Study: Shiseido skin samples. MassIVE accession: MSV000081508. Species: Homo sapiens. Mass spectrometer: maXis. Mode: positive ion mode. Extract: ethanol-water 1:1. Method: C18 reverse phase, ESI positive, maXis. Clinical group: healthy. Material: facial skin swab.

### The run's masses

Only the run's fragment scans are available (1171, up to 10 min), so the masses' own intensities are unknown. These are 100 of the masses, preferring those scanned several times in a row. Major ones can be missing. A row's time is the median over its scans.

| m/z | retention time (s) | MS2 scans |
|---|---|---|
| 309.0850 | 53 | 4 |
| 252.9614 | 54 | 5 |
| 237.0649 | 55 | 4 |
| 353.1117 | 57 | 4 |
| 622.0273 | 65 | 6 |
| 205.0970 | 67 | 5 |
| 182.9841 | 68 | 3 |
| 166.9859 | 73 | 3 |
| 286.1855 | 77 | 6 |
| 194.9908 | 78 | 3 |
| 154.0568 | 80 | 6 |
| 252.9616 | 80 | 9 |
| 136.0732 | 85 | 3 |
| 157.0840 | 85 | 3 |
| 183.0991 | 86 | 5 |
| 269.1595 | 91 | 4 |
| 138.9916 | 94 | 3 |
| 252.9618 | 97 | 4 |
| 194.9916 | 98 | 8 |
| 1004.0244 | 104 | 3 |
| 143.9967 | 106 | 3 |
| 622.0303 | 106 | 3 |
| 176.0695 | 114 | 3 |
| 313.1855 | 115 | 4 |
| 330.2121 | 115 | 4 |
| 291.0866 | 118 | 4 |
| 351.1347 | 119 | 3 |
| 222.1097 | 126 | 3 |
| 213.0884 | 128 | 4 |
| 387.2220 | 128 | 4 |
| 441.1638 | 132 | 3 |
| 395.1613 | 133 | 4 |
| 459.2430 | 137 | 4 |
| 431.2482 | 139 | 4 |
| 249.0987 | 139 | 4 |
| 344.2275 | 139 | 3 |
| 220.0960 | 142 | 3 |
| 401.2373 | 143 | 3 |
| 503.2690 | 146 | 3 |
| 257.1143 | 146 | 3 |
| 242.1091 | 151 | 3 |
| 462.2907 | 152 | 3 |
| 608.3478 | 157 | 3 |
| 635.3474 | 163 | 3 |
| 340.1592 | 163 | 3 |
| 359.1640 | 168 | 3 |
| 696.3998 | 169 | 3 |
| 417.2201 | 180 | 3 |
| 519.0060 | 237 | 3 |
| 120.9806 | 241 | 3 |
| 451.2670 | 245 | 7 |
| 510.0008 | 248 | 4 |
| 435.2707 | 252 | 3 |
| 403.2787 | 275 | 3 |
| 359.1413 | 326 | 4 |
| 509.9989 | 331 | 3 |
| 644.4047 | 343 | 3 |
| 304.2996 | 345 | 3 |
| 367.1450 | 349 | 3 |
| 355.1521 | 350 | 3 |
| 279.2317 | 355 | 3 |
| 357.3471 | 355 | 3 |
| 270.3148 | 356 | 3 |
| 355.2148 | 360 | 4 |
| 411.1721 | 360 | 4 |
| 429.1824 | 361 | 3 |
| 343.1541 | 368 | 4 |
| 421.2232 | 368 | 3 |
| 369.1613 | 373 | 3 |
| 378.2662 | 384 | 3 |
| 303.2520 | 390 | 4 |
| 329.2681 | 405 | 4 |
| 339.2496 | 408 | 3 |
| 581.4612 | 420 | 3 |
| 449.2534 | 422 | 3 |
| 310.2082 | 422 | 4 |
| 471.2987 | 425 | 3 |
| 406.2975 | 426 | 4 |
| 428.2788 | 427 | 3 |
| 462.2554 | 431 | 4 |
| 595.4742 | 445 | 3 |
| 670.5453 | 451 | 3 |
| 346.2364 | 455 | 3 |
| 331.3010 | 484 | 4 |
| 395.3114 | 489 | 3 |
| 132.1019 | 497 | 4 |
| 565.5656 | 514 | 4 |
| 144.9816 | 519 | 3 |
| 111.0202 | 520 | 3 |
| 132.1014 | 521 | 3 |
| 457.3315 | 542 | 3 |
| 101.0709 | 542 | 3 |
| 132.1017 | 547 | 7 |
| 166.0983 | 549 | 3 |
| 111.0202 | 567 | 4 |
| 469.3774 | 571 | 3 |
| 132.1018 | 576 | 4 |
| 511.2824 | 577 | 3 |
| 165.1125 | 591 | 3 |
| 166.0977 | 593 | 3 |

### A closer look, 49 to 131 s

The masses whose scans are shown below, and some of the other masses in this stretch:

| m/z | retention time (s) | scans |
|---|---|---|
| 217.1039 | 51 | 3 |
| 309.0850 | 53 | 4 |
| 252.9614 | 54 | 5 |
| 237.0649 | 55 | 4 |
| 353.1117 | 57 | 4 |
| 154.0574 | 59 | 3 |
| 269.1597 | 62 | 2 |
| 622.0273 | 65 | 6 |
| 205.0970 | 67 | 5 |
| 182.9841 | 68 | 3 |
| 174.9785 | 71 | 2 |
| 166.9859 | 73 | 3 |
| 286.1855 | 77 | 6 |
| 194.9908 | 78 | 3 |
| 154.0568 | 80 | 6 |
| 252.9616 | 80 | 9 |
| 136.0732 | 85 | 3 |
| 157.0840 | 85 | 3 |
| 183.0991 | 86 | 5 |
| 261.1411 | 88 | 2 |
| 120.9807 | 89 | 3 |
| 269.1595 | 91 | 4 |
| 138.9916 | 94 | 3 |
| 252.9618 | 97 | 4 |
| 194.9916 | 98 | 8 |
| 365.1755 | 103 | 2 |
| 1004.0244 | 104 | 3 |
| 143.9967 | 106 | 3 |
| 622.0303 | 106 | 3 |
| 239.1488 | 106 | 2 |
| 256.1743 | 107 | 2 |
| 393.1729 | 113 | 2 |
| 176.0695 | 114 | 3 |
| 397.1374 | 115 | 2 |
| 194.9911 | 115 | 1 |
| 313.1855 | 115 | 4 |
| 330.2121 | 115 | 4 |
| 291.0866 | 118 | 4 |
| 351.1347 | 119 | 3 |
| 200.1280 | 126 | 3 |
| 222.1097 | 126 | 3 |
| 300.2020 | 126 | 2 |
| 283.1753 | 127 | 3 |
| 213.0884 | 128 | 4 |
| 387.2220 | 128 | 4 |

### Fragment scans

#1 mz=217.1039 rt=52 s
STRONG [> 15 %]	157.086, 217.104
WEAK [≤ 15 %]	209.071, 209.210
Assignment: Best ion formula, uncertain: C6H13N6O3+.

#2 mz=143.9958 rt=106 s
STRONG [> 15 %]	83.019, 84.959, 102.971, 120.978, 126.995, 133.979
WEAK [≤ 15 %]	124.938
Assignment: Likely inorganic or metal-containing ion. Confidence 0.80.

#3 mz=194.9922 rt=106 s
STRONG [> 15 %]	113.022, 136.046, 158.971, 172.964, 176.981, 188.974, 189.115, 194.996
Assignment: Losses from the precursor: H2O to 176.981, 2 H2O to 158.971. No formula scored well. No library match.

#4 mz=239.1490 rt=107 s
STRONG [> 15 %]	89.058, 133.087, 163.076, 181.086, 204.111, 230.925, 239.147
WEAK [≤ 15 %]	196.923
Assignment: [M+H]+ of C10H22O6; best candidate, uncertain: pentaethylene glycol, OCCOCCOCCOCCOCCO. Confidence 0.57.
Assigned peaks: 89.058 C4H9O2+; 133.087 C6H13O3+; 239.147 C10H23O6+ (precursor)
Candidates for C10H22O6 [M+H]+, with the chance of each: pentaethylene glycol, OCCOCCOCCOCCOCCO, p=57%; not listed, p=43%

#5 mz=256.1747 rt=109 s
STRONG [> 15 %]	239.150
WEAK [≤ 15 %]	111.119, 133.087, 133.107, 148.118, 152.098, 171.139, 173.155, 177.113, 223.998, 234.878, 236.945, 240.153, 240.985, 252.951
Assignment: Comes out with scan 4, and the two masses fit one molecule, C10H22O6, as [M+H]+ there and [M+NH4]+ here. Likely pentaethylene glycol, OCCOCCOCCOCCOCCO (C10H22O6, [M+NH4]+). A better scan would help confirm this. Confidence 0.82.
Assigned peaks: 133.087 C6H13O3+; 177.113 C8H17O4+; 239.150 C10H23O6+
Candidates for C10H22O6 [M+NH4]+, with the chance of each: pentaethylene glycol, OCCOCCOCCOCCOCCO, p=82%; not listed, p=18%

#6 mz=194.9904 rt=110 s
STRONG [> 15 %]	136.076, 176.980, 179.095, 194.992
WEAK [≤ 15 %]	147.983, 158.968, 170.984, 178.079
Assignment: Likely inorganic or metal-containing ion. Confidence 0.80.

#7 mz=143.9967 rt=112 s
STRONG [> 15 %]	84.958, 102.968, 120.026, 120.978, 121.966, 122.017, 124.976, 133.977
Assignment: Likely inorganic or metal-containing ion. Confidence 0.80.

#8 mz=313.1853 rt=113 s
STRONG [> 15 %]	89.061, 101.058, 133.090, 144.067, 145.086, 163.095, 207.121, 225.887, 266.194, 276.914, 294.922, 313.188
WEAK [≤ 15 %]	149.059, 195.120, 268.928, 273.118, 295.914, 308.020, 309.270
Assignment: Composition C13H29O8+; not identified further. A better scan would help confirm this.

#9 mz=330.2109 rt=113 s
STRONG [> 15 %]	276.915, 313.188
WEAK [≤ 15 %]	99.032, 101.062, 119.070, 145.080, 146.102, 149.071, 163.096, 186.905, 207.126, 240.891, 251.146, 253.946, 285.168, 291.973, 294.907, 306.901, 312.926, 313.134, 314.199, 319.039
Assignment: Best ion formula, uncertain: C13H32NO8+. Another ion of the same compound would help confirm this. Confidence 0.62.
Assigned peaks: 101.062 C5H9O2+; 119.070 C5H11O3+; 163.096 C7H15O4+; 251.146 C11H23O6+; 313.188 C13H29O8+

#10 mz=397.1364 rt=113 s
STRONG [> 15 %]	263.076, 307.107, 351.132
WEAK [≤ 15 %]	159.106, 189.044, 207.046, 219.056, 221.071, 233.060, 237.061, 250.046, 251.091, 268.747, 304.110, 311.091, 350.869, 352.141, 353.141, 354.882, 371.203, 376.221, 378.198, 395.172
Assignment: Losses from the precursor: CH2O2 to 351.132. Candidate ion formulas, none certain: C16H21N4O8+, score 0.14; C21H21N2O6+, score 0.13. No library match.

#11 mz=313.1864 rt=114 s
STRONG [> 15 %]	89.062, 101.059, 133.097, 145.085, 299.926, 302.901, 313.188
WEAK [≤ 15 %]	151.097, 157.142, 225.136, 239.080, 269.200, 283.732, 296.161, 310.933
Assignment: Composition C13H29O8+; not identified further. A better scan would help confirm this.

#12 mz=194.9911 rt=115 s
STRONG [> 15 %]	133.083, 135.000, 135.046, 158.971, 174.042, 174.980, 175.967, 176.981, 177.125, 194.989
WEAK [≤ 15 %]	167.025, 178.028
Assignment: Best ion formula, uncertain: C6H4NaO6+. A better scan would help confirm this.

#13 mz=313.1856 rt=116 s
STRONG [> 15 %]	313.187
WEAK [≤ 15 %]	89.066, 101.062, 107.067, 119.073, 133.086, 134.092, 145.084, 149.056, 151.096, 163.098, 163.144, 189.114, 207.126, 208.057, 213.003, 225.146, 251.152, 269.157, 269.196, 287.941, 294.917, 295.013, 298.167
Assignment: Best ion formula, uncertain: C13H29O8+. A better scan would help confirm this.

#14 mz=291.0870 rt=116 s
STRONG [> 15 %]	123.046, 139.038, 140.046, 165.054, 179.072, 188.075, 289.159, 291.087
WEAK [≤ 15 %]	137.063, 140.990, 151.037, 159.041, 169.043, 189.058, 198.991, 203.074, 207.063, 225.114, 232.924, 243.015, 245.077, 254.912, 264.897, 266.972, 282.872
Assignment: Likely formula C15H14O6 ([M+H]+, ion C15H15O6+). Confidence 0.88. Likely class: Flavonoids.
Assigned peaks: 123.046 C7H7O2+; 139.038 C7H7O3+; 151.037 C8H7O3+; 165.054 C9H9O3+; 179.072 C10H11O3+; 291.087 C15H15O6+ (precursor)
Candidates for C15H14O6 [M+H]+, with the chance of each: epicatechin, Oc1cc(O)c2c(c1)OC(c1ccc(O)c(O)c1)C(O)C2, p=29%; 2-(2,3-dihydroxyphenyl)-3,4-dihydro-2H-chromene-3,5,7-triol, Oc1cc(O)c2c(c1)OC(c1cccc(O)c1O)C(O)C2, p=8%; O=C1C=CC(C2Oc3cc(O)cc(O)c3CC2O)CC1=O, p=6%; Oc1cc(C2Oc3cccc(O)c3CC2O)cc(O)c1O, p=4%; not listed, p=53%

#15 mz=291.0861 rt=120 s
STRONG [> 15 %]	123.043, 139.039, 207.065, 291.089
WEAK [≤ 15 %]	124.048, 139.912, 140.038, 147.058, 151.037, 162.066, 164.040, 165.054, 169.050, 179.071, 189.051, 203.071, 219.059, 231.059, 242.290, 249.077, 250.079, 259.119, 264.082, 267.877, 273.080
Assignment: Likely epicatechin, Oc1cc(O)c2c(c1)OC(c1ccc(O)c(O)c1)C(O)C2 or a close isomer (C15H14O6, [M+H]+). Confidence 0.82.
Assigned peaks: 123.043 C7H7O2+; 139.039 C7H7O3+; 165.054 C9H9O3+; 169.050 C8H9O4+; 179.071 C10H11O3+; 207.065 C11H11O4+; 249.077 C13H13O5+; 291.089 C15H15O6+ (precursor)
Candidates for C15H14O6 [M+H]+, with the chance of each: epicatechin, Oc1cc(O)c2c(c1)OC(c1ccc(O)c(O)c1)C(O)C2, p=40%; not listed, p=60%

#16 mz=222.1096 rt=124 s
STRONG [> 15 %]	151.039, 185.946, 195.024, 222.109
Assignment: Composition C10H17NNaO3+; not identified further. Another ion of the same compound would help confirm this.

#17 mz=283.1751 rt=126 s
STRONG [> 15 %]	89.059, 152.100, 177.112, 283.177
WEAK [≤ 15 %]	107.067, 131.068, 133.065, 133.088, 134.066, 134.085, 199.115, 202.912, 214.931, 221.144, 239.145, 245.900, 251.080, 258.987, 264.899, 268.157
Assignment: Tentatively Hexaethylene glycol, OCCOCCOCCOCCOCCOCCO or a related isomer (C12H26O7, [M+H]+).

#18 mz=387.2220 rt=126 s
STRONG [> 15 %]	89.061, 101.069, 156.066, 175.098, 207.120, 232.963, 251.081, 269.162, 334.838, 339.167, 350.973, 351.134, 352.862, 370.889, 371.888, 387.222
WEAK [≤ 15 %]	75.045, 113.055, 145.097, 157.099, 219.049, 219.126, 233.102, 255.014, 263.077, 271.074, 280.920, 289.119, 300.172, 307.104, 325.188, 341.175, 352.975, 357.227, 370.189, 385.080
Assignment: By mass alone: 89.061 C4H9O2+, 75.045 C3H7O2+. No formula scored well. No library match.

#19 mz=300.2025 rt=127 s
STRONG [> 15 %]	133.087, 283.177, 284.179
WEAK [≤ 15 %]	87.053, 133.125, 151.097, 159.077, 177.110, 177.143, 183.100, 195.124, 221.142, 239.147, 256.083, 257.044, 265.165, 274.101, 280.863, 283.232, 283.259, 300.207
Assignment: Comes out with scan 17, and the two masses fit one molecule, C12H26O7, as [M+H]+ there and [M+NH4]+ here. Likely Hexaethylene glycol, OCCOCCOCCOCCOCCOCCO or a close isomer (C12H26O7, [M+NH4]+). Confidence 0.83.
Assigned peaks: 133.087 C6H13O3+; 283.177 C12H27O7+
Candidates for C12H26O7 [M+NH4]+, with the chance of each: Hexaethylene glycol, OCCOCCOCCOCCOCCOCCO, p=42%; not listed, p=58%

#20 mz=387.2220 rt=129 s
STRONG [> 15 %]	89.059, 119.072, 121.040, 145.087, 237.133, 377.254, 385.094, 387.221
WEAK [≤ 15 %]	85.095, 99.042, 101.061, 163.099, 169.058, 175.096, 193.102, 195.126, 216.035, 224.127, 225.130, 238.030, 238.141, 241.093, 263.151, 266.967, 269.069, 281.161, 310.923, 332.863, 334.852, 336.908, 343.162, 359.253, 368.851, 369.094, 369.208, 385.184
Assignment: Losses from the precursor: H2O to 369.208. By mass alone: 89.059 C4H9O2+. No formula scored well. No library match.

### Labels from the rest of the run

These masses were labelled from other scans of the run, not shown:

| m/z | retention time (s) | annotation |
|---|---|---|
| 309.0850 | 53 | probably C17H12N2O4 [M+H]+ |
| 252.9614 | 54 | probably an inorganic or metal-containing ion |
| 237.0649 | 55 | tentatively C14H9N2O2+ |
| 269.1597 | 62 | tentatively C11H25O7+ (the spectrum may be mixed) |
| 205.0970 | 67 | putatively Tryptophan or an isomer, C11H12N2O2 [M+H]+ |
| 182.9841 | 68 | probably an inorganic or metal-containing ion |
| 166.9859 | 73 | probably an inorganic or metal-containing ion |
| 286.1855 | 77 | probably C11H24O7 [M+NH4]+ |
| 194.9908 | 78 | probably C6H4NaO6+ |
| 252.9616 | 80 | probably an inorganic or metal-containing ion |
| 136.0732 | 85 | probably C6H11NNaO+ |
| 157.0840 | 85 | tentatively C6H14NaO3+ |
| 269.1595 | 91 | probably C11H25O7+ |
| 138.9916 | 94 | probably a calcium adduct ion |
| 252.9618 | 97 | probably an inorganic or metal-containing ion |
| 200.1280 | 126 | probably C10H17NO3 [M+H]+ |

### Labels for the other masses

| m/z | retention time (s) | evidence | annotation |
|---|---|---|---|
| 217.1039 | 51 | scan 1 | tentatively C6H13N6O3+ |
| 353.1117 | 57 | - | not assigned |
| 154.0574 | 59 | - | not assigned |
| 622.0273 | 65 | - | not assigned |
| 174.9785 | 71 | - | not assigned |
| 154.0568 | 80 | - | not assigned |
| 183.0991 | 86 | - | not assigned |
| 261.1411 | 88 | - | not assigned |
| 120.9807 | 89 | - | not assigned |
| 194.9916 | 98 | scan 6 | probably an inorganic or metal-containing ion |
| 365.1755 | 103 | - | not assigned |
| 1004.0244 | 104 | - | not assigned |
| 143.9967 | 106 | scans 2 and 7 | probably an inorganic or metal-containing ion |
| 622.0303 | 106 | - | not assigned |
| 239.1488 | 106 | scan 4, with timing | probably [M+H]+ of the molecule that gives 256.1743 (likely pentaethylene glycol), usually a lab contaminant |
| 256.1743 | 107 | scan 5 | likely pentaethylene glycol, C10H22O6 [M+NH4]+, usually a lab contaminant |
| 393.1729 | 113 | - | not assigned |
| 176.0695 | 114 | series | likely an ethoxylated polymer, in a series with steps of C2H4O |
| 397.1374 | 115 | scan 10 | not assigned |
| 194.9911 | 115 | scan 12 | tentatively C6H4NaO6+ |
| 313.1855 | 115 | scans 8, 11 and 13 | probably C13H29O8+ |
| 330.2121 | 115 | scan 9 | tentatively C13H32NO8+ |
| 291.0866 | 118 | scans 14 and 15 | likely epicatechin or an isomer, C15H14O6 [M+H]+ |
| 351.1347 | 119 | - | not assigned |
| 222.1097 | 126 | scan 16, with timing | probably [M+Na]+ of the molecule that gives 200.1280 (C10H17NO3) |
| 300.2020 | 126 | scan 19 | likely Hexaethylene glycol or an isomer, C12H26O7 [M+NH4]+, usually a lab contaminant |
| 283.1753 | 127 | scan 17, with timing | probably [M+H]+ of the molecule that gives 300.2020 (likely Hexaethylene glycol or an isomer), usually a lab contaminant |
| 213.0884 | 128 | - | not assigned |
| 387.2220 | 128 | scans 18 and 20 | not assigned |

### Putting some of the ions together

- At 107 s, 2 masses probably come from one molecule, likely pentaethylene glycol (C10H22O6), usually a lab contaminant: 256.1743 [M+NH4]+ and 239.1488 [M+H]+.
- At 126 s, 2 masses probably come from one molecule, C10H17NO3: 200.1280 [M+H]+ and 222.1097 [M+Na]+.
- At 126 s, 2 masses probably come from one molecule, likely Hexaethylene glycol or an isomer (C12H26O7), usually a lab contaminant: 300.2020 [M+NH4]+ and 283.1753 [M+H]+.